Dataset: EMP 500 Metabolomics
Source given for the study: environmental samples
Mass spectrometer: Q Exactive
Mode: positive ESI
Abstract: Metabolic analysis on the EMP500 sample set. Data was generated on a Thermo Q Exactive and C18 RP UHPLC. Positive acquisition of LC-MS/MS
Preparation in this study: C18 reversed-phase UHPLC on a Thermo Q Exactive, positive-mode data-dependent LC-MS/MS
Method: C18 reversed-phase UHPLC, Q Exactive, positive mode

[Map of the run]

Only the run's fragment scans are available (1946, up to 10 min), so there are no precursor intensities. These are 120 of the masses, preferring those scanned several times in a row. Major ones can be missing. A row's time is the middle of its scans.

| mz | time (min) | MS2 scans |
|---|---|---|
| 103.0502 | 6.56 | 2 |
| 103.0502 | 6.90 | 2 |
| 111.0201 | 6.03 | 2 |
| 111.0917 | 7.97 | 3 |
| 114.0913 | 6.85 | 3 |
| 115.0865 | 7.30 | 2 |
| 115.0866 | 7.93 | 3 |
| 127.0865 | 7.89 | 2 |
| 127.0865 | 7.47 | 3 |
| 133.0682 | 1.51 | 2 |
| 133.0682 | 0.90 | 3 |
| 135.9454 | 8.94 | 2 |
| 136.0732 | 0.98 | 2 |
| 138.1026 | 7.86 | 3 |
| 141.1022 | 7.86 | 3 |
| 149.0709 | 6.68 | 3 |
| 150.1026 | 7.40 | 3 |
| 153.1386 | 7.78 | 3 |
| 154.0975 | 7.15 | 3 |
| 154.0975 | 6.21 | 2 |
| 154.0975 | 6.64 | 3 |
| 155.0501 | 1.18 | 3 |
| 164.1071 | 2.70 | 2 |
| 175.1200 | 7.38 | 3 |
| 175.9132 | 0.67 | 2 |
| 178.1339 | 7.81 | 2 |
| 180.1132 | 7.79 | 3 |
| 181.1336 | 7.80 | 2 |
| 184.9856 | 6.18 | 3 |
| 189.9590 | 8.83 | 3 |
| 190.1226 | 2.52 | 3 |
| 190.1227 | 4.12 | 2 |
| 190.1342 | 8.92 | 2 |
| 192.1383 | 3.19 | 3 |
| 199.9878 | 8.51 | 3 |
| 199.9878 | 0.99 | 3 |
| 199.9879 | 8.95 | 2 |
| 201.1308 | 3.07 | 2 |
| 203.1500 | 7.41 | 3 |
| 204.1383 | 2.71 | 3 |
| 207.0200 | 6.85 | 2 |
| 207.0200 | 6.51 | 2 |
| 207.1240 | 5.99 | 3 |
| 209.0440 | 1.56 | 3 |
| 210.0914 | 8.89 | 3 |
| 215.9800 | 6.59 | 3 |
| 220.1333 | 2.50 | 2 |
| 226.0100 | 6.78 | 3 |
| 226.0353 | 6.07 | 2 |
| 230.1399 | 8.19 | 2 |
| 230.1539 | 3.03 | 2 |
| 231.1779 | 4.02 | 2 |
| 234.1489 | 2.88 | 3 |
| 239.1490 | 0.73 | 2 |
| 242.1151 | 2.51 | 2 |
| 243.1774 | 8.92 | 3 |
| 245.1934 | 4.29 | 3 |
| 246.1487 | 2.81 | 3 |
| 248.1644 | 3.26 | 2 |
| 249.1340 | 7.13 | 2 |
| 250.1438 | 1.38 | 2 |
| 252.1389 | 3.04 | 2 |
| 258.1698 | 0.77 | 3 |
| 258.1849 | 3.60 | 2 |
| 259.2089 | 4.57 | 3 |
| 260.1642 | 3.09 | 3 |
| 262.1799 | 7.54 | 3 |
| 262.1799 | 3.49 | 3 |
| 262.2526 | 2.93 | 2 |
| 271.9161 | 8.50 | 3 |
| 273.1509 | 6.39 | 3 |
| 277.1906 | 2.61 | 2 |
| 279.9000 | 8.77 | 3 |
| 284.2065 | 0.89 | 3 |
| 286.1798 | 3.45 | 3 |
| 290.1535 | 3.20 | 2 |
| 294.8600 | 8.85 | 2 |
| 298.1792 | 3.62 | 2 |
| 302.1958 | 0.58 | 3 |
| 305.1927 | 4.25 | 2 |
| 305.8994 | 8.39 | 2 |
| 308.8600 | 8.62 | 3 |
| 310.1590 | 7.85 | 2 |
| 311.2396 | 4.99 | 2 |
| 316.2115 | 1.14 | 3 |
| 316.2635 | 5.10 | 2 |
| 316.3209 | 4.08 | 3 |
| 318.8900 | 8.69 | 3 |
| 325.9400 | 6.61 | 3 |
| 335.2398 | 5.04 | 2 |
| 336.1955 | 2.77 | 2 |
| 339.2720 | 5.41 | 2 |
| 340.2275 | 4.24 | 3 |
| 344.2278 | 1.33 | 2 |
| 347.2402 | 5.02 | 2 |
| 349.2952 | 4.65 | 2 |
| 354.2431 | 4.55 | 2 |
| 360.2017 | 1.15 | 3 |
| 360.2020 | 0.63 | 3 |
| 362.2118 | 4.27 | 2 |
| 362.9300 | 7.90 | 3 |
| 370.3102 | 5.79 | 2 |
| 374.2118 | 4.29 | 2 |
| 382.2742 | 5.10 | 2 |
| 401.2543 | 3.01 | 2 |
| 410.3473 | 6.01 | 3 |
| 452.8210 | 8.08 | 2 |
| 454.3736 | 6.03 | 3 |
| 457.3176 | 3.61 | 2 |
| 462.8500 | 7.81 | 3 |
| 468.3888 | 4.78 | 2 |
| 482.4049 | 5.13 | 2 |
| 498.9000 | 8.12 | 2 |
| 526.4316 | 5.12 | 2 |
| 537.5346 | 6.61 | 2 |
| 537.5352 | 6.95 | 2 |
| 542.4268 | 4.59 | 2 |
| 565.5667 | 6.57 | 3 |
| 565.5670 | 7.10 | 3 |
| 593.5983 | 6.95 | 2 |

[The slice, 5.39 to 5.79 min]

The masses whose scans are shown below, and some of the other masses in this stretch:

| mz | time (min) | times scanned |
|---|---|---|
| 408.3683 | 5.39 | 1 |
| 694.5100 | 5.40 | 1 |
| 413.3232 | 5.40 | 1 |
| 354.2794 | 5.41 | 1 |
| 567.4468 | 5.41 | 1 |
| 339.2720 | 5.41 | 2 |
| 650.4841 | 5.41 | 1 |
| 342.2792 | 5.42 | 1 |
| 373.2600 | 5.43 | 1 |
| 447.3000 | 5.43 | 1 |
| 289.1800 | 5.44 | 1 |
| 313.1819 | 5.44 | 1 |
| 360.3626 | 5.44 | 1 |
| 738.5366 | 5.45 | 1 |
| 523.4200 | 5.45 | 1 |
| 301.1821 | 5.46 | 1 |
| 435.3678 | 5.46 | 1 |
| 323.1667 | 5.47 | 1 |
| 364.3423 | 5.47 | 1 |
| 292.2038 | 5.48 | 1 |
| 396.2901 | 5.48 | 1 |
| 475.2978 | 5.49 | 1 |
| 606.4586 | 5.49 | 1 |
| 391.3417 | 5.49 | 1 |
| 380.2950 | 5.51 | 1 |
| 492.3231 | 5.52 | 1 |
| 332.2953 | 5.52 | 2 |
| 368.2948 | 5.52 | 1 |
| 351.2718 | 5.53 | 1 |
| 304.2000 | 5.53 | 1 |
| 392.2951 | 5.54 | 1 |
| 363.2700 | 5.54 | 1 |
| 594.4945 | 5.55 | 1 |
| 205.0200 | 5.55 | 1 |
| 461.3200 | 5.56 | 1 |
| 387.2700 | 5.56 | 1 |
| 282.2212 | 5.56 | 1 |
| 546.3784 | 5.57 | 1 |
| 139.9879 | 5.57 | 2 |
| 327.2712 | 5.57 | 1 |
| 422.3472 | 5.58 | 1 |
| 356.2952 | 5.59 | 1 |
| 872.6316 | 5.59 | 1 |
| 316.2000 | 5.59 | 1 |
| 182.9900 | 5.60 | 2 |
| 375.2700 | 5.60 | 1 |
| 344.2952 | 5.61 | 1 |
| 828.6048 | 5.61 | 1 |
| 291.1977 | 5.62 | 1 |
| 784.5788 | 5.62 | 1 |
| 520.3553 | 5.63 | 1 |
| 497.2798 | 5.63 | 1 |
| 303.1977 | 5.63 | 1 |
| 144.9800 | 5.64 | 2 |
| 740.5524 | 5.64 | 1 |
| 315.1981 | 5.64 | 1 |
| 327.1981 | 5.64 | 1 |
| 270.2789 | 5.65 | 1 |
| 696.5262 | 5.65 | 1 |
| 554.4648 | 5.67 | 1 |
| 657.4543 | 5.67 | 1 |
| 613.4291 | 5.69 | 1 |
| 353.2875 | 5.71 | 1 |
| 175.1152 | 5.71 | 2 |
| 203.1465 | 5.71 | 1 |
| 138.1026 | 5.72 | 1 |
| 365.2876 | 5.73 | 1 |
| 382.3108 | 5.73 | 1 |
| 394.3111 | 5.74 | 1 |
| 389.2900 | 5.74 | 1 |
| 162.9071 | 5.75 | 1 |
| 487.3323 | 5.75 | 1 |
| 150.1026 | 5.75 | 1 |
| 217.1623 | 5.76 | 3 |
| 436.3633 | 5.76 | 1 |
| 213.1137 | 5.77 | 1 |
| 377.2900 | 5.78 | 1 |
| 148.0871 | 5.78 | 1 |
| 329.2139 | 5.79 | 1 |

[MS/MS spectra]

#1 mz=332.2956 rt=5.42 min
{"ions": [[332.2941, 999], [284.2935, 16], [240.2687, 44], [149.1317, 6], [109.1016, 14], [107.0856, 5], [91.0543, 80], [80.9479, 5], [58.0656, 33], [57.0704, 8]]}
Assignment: Formula only (level 4): ion C22H38NO+; adduct uncertain.
Fragment ions:
- m/z 57.0704 C4H9+
- m/z 58.0656 C3H8N+
- m/z 91.0543 C7H7+
- m/z 107.0856 C8H11+
- m/z 109.1016 C8H13+
- m/z 149.1317 C11H17+
- m/z 240.2687 C16H34N+ (C6H4O lost)
- m/z 332.2941 C22H38NO+ precursor

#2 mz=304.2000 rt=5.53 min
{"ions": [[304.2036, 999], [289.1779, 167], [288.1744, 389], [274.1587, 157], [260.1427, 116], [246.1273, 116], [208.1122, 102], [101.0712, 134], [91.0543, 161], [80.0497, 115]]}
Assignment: Fragments with one fitting formula: 101.0712 C4H9N2O+, 91.0543 C7H7+, 80.0497 C5H6N+. Possible markers: 91.0543 (benzyl or tropylium). No formula scored well. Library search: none.

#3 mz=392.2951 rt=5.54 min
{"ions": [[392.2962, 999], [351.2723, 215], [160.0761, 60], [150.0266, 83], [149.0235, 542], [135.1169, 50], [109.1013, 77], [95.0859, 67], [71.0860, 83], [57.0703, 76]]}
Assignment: Fragments with one fitting formula: 135.1169 C10H15+, 109.1013 C8H13+, 95.0859 C7H11+, 71.0860 C5H11+, 57.0703 C4H9+. No formula scored well. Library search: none.

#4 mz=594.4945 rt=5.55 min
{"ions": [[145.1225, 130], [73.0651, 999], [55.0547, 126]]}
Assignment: Tentative composition C32H68NO8+. Estimated probability 0.52.
Fragment ions:
- m/z 55.0547 C4H7+
- m/z 73.0651 C4H9O+
- m/z 145.1225 C8H17O2+
Possible structures for C32H64O8 [M+NH4]+ (probability):
- 1,6,11,16,21,26,31,36-octaoxacyclotetracontane, C1CCOCCCCOCCCCOCCCCOCCCCOCCCCOCCCCOCCCCOC1: 0.32
- something else: 0.68

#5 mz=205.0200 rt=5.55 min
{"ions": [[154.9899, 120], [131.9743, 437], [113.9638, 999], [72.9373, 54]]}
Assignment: Reads as inorganic or metal-containing ion. Estimated probability 0.80.

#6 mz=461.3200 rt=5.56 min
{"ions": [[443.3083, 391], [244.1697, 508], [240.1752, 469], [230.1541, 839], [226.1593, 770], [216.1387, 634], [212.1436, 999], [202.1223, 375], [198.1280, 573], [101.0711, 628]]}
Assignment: Mass differences fit H2O to 443.3083. Ranked ion formulas (unconfirmed): C27H45N2O2S+, score 0.78. If right, neutral C27H44N2O2S, [M+H]+. If C27H45N2O2S+: assigned product ions: 443.3083 C27H43N2OS+, 244.1697 C16H22NO+, 240.1752 C17H22N+, 230.1541 C15H20NO+, 226.1593 C16H20N+, 216.1387 C14H18NO+, 212.1436 C15H18N+, 202.1223 C13H16NO+, 198.1280 C14H16N+, 101.0711 C4H9N2O+. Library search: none.

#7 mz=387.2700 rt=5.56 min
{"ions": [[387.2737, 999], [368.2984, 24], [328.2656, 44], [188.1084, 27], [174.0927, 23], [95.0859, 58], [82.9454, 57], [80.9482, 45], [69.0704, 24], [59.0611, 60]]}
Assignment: Fragments with one fitting formula: 95.0859 C7H11+, 69.0704 C5H9+, 59.0611 C2H7N2+. No formula scored well. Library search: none.

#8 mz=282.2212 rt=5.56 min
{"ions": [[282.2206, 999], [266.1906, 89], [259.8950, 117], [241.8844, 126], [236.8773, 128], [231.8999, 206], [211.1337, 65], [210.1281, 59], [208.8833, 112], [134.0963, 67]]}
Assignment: Tentative composition C20H28N+. This scan alone may not settle the call.

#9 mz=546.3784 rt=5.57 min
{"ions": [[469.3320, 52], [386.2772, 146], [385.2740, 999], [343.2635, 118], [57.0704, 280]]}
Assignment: Likely formula C32H48O6 ([M+NH4]+, ion C32H52NO6+). Estimated probability 0.92. Class: Prenol lipids.
Fragment ions:
- m/z 57.0704 C4H9+
- m/z 343.2635 C23H35O2+
- m/z 385.2740 C25H37O3+
- m/z 469.3320 C30H45O4+ (C2H7NO2 lost)

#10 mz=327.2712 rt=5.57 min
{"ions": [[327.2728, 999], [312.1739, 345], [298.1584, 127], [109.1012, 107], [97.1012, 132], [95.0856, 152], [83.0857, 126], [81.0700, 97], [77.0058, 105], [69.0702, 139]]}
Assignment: Fragments with one fitting formula: 109.1012 C8H13+, 97.1012 C7H13+, 95.0856 C7H11+, 83.0857 C6H11+, 81.0700 C6H9+, 69.0702 C5H9+. No formula scored well. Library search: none.

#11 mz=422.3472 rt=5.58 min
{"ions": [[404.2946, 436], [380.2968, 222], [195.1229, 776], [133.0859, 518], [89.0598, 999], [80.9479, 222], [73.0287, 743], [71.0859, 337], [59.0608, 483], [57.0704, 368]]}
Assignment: Likely formula C22H44O6 ([M+NH4]+, ion C22H48NO6+). Estimated probability 0.88. Class: Carboxylic acids and derivatives.
Fragment ions:
- m/z 57.0704 C4H9+
- m/z 71.0859 C5H11+
- m/z 73.0287 C3H5O2+
- m/z 195.1229 C8H19O5+
Possible structures for C22H44O6 [M+NH4]+ (probability):
- CCCCCCCCCCCCCOCCOCCOCCOCCOC=O (in silico): 0.20
- something else: 0.80

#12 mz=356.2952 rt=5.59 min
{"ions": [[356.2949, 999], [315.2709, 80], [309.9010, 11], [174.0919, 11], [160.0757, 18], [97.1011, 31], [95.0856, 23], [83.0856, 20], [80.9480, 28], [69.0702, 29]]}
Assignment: Fragments with one fitting formula: 97.1011 C7H13+, 95.0856 C7H11+, 83.0856 C6H11+, 69.0702 C5H9+. No formula scored well. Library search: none.

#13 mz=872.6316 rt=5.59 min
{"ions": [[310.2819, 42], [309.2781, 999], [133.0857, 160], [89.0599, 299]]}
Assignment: Likely formula C44H86O15 ([M+NH4]+, ion C44H90NO15+). Estimated probability 0.92.
Fragment ions:
- m/z 89.0599 C4H9O2+
- m/z 133.0857 C6H13O3+
- m/z 309.2781 C20H37O2+
Possible structures for C44H86O15 [M+NH4]+ (probability):
- CCCCCCCCC=CCCCCCCCC(=O)OCCOCCOCCOCCOCCOCCOCCOCCOCCOCCOCCOCCOCCO (in silico): 0.20
- something else: 0.80

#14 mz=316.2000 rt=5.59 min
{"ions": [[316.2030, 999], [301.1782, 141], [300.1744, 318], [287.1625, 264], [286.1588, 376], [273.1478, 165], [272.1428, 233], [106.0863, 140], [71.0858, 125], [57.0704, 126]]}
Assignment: Fragments with one fitting formula: 106.0863 C4H12NO2+, 71.0858 C5H11+, 57.0704 C4H9+. No formula scored well. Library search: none.

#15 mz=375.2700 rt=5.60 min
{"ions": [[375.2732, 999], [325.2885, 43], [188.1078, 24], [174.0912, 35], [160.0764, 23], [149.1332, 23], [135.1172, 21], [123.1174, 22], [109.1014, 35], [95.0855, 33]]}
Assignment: Fragments with one fitting formula: 149.1332 C11H17+, 135.1172 C10H15+, 123.1174 C9H15+, 109.1014 C8H13+, 95.0855 C7H11+. No formula scored well. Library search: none.

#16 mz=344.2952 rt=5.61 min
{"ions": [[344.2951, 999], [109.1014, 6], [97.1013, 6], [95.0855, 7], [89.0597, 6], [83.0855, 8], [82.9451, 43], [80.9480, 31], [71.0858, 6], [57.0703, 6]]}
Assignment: Tentative composition C23H38NO+. This ion alone may not settle the call.

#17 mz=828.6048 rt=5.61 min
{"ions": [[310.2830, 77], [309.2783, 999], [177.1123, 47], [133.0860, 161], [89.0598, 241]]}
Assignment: [M+NH4]+ of C42H82O14; a weak lead is CCCCCCCCC=CCCCCCCCC(=O)OCCOCCOCCOCCOCCOCCOCCOCCOCCOCCOCCOCCO or something close to it. Estimated probability 0.69.
Fragment ions:
- m/z 89.0598 C4H9O2+
- m/z 133.0860 C6H13O3+
- m/z 177.1123 C8H17O4+
- m/z 309.2783 C20H37O2+

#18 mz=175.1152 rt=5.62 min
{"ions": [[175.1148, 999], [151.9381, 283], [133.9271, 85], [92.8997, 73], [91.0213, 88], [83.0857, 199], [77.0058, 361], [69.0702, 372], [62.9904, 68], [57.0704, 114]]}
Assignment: Tentative composition C9H19OS+. Estimated probability 0.55.
Fragment ions:
- m/z 57.0704 C4H9+
- m/z 62.9904 CH3OS+
- m/z 69.0702 C5H9+
- m/z 77.0058 C2H5OS+ (C7H14 lost)
- m/z 83.0857 C6H11+ (C3H8OS lost)
- m/z 91.0213 C3H7OS+ (C6H12 lost)
- m/z 175.1148 C9H19OS+ precursor
Possible structures for C9H18OS [M+H]+ (probability):
- CCCCCCCCC=S=O (in silico): 0.13
- something else: 0.87

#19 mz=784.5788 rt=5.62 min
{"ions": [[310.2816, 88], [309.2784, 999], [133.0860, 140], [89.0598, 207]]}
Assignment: Likely formula C40H78O13 ([M+NH4]+, ion C40H82NO13+). Estimated probability 0.98.
Fragment ions:
- m/z 89.0598 C4H9O2+
- m/z 133.0860 C6H13O3+
- m/z 309.2784 C20H37O2+
Possible structures for C40H78O13 [M+NH4]+ (probability):
- CCCCCCCCC=CCCCCCCCC(=O)OCCOCCOCCOCCOCCOCCOCCOCCOCCOCCOCCO (in silico): 0.20
- something else: 0.80

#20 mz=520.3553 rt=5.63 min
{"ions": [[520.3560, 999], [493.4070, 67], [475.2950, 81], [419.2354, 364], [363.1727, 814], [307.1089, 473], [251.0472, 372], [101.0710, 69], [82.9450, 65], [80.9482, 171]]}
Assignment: [M+NH4]+ of C30H47O4P, probably bis(2,4-ditert-butylphenyl) ethyl phosphate, CCOP(=O)(Oc1ccc(C(C)(C)C)cc1C(C)(C)C)Oc1ccc(C(C)(C)C)cc1C(C)(C)C. Estimated probability 0.72.
Fragment ions:
- m/z 251.0472 C12H12O4P+
- m/z 307.1089 C16H20O4P+
- m/z 363.1727 C20H28O4P+
- m/z 419.2354 C24H36O4P+
- m/z 475.2950 C28H44O4P+ (C2H7N lost)
- m/z 520.3560 C30H51NO4P+ precursor
Possible structures for C30H47O4P [M+NH4]+ (probability):
- bis(2,4-ditert-butylphenyl) ethyl phosphate, CCOP(=O)(Oc1ccc(C(C)(C)C)cc1C(C)(C)C)Oc1ccc(C(C)(C)C)cc1C(C)(C)C: 0.72
- something else: 0.28

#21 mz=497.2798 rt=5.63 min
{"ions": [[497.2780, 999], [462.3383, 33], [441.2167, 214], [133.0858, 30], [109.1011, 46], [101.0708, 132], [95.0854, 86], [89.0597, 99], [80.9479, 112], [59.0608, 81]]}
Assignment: [M+H]+ of C24H40N4O5S; best candidate, uncertain: Cc1c(C)c(S(=O)(=O)NC(N)=NCCCC(N)C(=O)OC(C)(C)C)c(C)c2c1OC(C)(C)CC2. This scan alone may not settle the call. Estimated probability 0.53.
Fragment ions:
- m/z 59.0608 C2H7N2+
- m/z 95.0854 C7H11+
- m/z 101.0708 C4H9N2O+
- m/z 109.1011 C8H13+
- m/z 441.2167 C20H33N4O5S+ (C4H8 lost)
- m/z 497.2780 C24H41N4O5S+ precursor
Possible structures for C24H40N4O5S [M+H]+ (probability):
- Cc1c(C)c(S(=O)(=O)NC(N)=NCCCC(N)C(=O)OC(C)(C)C)c(C)c2c1OC(C)(C)CC2: 0.53
- something else: 0.47

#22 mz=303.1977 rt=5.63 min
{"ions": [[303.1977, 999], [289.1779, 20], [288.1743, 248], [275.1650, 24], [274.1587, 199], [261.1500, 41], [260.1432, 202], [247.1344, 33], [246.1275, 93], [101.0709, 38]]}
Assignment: Mass differences fit C3H6 to 261.1500, C4H8 to 247.1344. Fragments with one fitting formula: 101.0709 C4H9N2O+. No formula scored well. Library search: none.

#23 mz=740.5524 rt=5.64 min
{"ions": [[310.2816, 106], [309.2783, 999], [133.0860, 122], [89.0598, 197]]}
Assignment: Likely formula C38H74O12 ([M+NH4]+, ion C38H78NO12+). Estimated probability 1.00. Class: Fatty Acyls.
Fragment ions:
- m/z 89.0598 C4H9O2+
- m/z 133.0860 C6H13O3+
- m/z 309.2783 C20H37O2+
Possible structures for C38H74O12 [M+NH4]+ (probability):
- CCCCCCCCC=CCCCCCCCC(=O)OCCOCCOCCOCCOCCOCCOCCOCCOCCOCCO (in silico): 0.22
- something else: 0.78

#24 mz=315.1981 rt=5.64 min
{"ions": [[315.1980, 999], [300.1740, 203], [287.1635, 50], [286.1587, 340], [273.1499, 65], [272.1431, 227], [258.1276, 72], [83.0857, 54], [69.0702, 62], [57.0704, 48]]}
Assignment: Fragments with one fitting formula: 83.0857 C6H11+, 69.0702 C5H9+, 57.0704 C4H9+. Ranked ion formulas (unconfirmed): C17H31O3S+, score 0.08. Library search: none.

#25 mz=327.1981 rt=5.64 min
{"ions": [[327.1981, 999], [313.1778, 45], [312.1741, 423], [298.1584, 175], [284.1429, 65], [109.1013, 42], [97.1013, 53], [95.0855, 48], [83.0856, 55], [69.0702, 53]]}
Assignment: Fragments with one fitting formula: 109.1013 C8H13+, 97.1013 C7H13+, 95.0855 C7H11+, 83.0856 C6H11+, 69.0702 C5H9+. Ranked ion formulas (unconfirmed): C18H31O3S+, score 0.15. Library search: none.

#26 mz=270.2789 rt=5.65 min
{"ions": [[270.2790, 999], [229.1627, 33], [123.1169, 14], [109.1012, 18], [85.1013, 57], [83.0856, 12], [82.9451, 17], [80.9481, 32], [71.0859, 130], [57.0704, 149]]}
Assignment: Composition C17H36NO+; not identified further. Estimated probability 1.00.
Fragment ions:
- m/z 57.0704 C4H9+
- m/z 71.0859 C5H11+
- m/z 83.0856 C6H11+
- m/z 85.1013 C6H13+
- m/z 109.1012 C8H13+
- m/z 123.1169 C9H15+
- m/z 270.2790 C17H36NO+ precursor

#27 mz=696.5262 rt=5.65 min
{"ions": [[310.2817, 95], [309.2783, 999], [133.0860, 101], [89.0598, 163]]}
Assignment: [M+NH4]+ of C36H70O11; a weak lead is CCCCCCCCC=CCCCCCCCC(=O)OCCOCCOCCOCCOCCOCCOCCOCCOCCO or something close to it. Estimated probability 0.65. Class: Fatty Acyls.
Fragment ions:
- m/z 89.0598 C4H9O2+
- m/z 133.0860 C6H13O3+
- m/z 309.2783 C20H37O2+

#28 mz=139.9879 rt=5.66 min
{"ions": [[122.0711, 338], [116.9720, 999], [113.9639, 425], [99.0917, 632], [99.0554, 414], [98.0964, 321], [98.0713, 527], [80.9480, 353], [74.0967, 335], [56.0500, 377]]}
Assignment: No formula scored well. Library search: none.

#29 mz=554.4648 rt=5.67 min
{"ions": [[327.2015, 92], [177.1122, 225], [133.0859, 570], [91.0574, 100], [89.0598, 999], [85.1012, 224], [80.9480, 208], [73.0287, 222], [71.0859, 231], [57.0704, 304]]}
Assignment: [M+NH4]+ of C29H60O8; a weak lead is CCCCCCCCCCCCCCCOCCOCCOCCOCCOCCOCCOCCO or something close to it. Estimated probability 0.61. Class: Organooxygen compounds.
Fragment ions:
- m/z 57.0704 C4H9+
- m/z 71.0859 C5H11+
- m/z 73.0287 C3H5O2+
- m/z 85.1012 C6H13+
- m/z 327.2015 C14H31O8+

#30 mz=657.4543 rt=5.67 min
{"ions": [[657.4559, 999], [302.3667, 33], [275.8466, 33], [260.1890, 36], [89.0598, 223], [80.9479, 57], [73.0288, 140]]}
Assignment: Fragments with one fitting formula: 89.0598 C4H9O2+, 73.0288 C3H5O2+. Possible markers: 89.0598 (polyethylene glycol unit). No formula scored well. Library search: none.

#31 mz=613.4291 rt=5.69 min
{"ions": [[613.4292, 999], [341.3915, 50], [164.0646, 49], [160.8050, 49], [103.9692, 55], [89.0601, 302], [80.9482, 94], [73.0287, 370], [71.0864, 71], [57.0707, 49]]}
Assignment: Fragments with one fitting formula: 89.0601 C4H9O2+, 73.0287 C3H5O2+, 71.0864 C5H11+, 57.0707 C4H9+. Possible markers: 89.0601 (polyethylene glycol unit). No formula scored well. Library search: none.

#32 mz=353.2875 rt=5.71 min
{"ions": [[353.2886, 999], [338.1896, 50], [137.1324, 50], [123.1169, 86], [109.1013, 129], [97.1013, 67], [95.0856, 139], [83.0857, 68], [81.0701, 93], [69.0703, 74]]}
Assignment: Fragments with one fitting formula: 137.1324 C10H17+, 123.1169 C9H15+, 109.1013 C8H13+, 97.1013 C7H13+, 95.0856 C7H11+, 83.0857 C6H11+, 81.0701 C6H9+, 69.0703 C5H9+. Ranked ion formulas (unconfirmed): C22H41OS+, score 0.37. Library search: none.

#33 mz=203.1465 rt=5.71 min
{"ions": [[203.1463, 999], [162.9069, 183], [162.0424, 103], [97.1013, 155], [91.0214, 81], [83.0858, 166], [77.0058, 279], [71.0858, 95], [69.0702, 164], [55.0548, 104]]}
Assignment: Likely formula C11H22OS ([M+H]+, ion C11H23OS+). Estimated probability 0.74.
Fragment ions:
- m/z 55.0548 C4H7+
- m/z 69.0702 C5H9+
- m/z 71.0858 C5H11+
- m/z 77.0058 C2H5OS+
- m/z 83.0858 C6H11+
- m/z 91.0214 C3H7OS+
- m/z 97.1013 C7H13+
- m/z 203.1463 C11H23OS+ precursor

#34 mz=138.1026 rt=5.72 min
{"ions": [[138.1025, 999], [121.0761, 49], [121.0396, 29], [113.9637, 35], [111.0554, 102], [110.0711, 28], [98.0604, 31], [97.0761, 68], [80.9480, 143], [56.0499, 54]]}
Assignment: Tentative composition C7H12N3+.

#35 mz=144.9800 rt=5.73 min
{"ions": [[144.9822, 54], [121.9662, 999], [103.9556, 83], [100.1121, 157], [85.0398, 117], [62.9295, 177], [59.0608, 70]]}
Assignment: Reads as inorganic or metal-containing ion. This scan alone may not settle the call. Estimated probability 0.78.

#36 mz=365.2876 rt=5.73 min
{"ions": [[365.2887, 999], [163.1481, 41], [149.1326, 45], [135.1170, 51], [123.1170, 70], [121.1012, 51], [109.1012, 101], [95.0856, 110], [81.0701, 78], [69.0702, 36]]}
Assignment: Fragments with one fitting formula: 163.1481 C12H19+, 149.1326 C11H17+, 135.1170 C10H15+, 123.1170 C9H15+, 121.1012 C9H13+, 109.1012 C8H13+, 95.0856 C7H11+, 81.0701 C6H9+, 69.0702 C5H9+. No formula scored well. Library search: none.

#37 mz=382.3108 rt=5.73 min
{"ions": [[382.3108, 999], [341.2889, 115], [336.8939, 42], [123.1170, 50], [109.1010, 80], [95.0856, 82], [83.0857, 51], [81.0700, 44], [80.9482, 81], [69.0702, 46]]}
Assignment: Tentative composition C26H40NO+. Estimated probability 0.56.
Fragment ions:
- m/z 69.0702 C5H9+
- m/z 81.0700 C6H9+
- m/z 83.0857 C6H11+
- m/z 95.0856 C7H11+
- m/z 109.1010 C8H13+
- m/z 123.1170 C9H15+
- m/z 382.3108 C26H40NO+ precursor

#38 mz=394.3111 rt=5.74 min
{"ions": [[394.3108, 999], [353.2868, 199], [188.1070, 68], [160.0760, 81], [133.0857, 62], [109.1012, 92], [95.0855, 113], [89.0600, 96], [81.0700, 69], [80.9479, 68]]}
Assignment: Fragments with one fitting formula: 109.1012 C8H13+, 95.0855 C7H11+, 89.0600 C4H9O2+, 81.0700 C6H9+. Possible markers: 89.0600 (polyethylene glycol unit). No formula scored well. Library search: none.

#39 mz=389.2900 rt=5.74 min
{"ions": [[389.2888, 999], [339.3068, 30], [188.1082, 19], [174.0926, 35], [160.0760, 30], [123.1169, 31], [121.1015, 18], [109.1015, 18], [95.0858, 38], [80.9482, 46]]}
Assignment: Fragments with one fitting formula: 123.1169 C9H15+, 121.1015 C9H13+, 109.1015 C8H13+, 95.0858 C7H11+. No formula scored well. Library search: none.

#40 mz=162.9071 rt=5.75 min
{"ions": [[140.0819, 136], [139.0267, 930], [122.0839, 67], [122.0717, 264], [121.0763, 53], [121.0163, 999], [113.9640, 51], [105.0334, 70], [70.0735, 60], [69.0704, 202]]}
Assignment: No formula scored well. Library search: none.

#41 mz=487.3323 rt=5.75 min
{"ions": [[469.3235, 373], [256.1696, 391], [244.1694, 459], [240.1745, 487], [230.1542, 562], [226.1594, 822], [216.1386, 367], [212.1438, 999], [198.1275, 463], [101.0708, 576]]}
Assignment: Tentative composition C32H43N2O2+. Estimated probability 0.84. Class: Quinolines and derivatives.
Fragment ions:
- m/z 101.0708 C4H9N2O+
- m/z 198.1275 C14H16N+
- m/z 212.1438 C15H18N+
- m/z 216.1386 C14H18NO+
- m/z 226.1594 C16H20N+
- m/z 230.1542 C15H20NO+
- m/z 240.1745 C17H22N+
- m/z 244.1694 C16H22NO+
- m/z 256.1696 C17H22NO+
- m/z 469.3235 C32H41N2O+ (H2O lost)

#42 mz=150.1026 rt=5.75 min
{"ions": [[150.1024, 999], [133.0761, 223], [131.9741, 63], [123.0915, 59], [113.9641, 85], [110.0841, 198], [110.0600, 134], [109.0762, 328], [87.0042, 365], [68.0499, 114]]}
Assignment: Composition C8H12N3+; not identified further. This scan alone may not settle the call. Estimated probability 0.98.
Fragment ions:
- m/z 68.0499 C4H6N+ (C4H6N2 lost)
- m/z 109.0762 C6H9N2+ (C2H3N lost)
- m/z 123.0915 C7H11N2+ (HCN lost)
- m/z 133.0761 C8H9N2+ (NH3 lost)
- m/z 150.1024 C8H12N3+ precursor

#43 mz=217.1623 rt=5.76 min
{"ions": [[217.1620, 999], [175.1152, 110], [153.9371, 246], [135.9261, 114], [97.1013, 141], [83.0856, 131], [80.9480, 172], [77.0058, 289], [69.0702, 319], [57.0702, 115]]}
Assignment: Likely formula C12H24OS ([M+H]+, ion C12H25OS+). Estimated probability 0.86.
Fragment ions:
- m/z 57.0702 C4H9+
- m/z 69.0702 C5H9+
- m/z 77.0058 C2H5OS+
- m/z 83.0856 C6H11+
- m/z 97.1013 C7H13+
- m/z 175.1152 C9H19OS+ (C3H6 lost)
- m/z 217.1620 C12H25OS+ precursor
Possible structures for C12H24OS [M+H]+ (probability):
- CCCCCCCCCCCC=S=O (in silico): 0.15
- something else: 0.85

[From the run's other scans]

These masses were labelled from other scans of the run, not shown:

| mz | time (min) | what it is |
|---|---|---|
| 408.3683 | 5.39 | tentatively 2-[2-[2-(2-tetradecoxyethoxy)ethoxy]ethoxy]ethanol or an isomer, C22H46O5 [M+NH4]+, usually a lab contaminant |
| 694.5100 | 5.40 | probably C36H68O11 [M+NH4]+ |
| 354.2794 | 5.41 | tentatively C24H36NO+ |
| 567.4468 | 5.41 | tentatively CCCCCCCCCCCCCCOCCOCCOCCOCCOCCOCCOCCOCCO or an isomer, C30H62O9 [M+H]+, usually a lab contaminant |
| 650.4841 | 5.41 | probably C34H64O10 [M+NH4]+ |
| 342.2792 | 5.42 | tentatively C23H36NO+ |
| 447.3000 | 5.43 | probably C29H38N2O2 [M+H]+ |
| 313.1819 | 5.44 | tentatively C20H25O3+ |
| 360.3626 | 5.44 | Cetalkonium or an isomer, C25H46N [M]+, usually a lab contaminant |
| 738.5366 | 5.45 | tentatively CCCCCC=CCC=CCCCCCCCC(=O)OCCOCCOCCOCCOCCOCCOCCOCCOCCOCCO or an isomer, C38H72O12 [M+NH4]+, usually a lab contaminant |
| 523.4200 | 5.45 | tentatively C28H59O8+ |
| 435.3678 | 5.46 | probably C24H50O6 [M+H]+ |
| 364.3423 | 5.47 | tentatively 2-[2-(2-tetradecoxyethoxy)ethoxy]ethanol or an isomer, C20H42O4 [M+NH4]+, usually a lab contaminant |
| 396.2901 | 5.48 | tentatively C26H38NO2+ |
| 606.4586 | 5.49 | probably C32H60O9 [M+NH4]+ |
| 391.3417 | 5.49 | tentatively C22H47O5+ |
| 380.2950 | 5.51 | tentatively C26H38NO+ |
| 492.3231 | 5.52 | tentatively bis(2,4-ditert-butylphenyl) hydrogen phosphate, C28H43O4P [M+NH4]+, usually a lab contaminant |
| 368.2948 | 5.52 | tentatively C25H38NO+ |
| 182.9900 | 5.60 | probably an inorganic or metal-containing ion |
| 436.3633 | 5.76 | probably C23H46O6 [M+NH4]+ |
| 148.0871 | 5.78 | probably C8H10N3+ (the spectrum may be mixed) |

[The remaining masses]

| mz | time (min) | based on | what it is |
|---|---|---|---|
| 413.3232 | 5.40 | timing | probably [M+Na]+ of the molecule that gives 408.3683 (C22H46O5), usually a lab contaminant |
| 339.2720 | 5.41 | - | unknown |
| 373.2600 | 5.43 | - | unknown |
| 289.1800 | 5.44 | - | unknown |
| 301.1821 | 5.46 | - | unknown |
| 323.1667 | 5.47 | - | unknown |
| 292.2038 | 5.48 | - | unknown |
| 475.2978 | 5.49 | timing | probably [M+H]+ of the molecule that gives 492.3231 (C28H43O4P), usually a lab contaminant |
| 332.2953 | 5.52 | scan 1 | C22H38NO+ |
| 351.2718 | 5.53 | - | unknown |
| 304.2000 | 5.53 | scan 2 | unknown |
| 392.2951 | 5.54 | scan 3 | unknown |
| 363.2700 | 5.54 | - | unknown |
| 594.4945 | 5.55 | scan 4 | tentatively C32H68NO8+ |
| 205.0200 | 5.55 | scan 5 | probably an inorganic or metal-containing ion |
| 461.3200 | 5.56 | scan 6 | unknown |
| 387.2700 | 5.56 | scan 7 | unknown |
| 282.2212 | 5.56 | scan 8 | tentatively C20H28N+ |
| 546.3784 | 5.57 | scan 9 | probably C32H48O6 [M+NH4]+ |
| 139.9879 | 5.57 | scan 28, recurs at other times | unknown (perhaps background, or a peak's tail) |
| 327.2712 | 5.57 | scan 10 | unknown |
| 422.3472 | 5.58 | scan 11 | probably C22H44O6 [M+NH4]+ |
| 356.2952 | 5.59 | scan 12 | unknown |
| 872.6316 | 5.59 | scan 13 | probably C44H86O15 [M+NH4]+ |
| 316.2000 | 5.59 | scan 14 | unknown |
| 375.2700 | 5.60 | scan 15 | unknown |
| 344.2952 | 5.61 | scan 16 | tentatively C23H38NO+ |
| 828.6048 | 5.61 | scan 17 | tentatively CCCCCCCCC=CCCCCCCCC(=O)OCCOCCOCCOCCOCCOCCOCCOCCOCCOCCOCCOCCO or an isomer, C42H82O14 [M+NH4]+, usually a lab contaminant |
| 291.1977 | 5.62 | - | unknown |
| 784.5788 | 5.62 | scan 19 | probably C40H78O13 [M+NH4]+ |
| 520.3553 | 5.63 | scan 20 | likely bis(2,4-ditert-butylphenyl) ethyl phosphate, C30H47O4P [M+NH4]+, usually a lab contaminant |
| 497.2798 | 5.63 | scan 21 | tentatively Cc1c(C)c(S(=O)(=O)NC(N)=NCCCC(N)C(=O)OC(C)(C)C)c(C)c2c1OC(C)(C)CC2, C24H40N4O5S [M+H]+ |
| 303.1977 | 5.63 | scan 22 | unknown |
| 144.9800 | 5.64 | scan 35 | probably an inorganic or metal-containing ion |
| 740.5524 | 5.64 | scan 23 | probably C38H74O12 [M+NH4]+ |
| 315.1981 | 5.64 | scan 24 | unknown |
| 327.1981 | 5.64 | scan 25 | unknown |
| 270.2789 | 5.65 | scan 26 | C17H36NO+ |
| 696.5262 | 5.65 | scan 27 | tentatively CCCCCCCCC=CCCCCCCCC(=O)OCCOCCOCCOCCOCCOCCOCCOCCOCCO or an isomer, C36H70O11 [M+NH4]+, usually a lab contaminant |
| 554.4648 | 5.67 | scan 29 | tentatively CCCCCCCCCCCCCCCOCCOCCOCCOCCOCCOCCOCCO or an isomer, C29H60O8 [M+NH4]+, usually a lab contaminant |
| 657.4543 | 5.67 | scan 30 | unknown |
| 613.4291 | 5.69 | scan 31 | unknown |
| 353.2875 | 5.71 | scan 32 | unknown |
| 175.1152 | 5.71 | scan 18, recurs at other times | tentatively C9H19OS+ (perhaps background, or a peak's tail) |
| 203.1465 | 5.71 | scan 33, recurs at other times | probably C11H22OS [M+H]+ (perhaps background, or a peak's tail) |
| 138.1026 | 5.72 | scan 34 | tentatively C7H12N3+ |
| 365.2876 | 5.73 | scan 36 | unknown |
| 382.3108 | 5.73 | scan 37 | tentatively C26H40NO+ |
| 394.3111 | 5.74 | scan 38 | unknown |
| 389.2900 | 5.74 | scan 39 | unknown |
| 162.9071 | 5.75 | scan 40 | unknown |
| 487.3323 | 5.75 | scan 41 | tentatively C32H43N2O2+ |
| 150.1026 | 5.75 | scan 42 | probably C8H12N3+ |
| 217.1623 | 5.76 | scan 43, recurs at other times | probably C12H24OS [M+H]+ (perhaps background, or a peak's tail) |
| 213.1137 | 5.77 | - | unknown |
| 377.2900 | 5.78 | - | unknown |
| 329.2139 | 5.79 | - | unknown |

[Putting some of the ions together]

- At 5.39 min, 2 masses probably come from one molecule, tentatively 2-[2-[2-(2-tetradecoxyethoxy)ethoxy]ethoxy]ethanol or an isomer (C22H46O5), usually a lab contaminant: 408.3683 [M+NH4]+ and 413.3232 [M+Na]+.
- At 5.52 min, 2 masses probably come from one molecule, tentatively bis(2,4-ditert-butylphenyl) hydrogen phosphate (C28H43O4P), usually a lab contaminant: 492.3231 [M+NH4]+ and 475.2978 [M+H]+.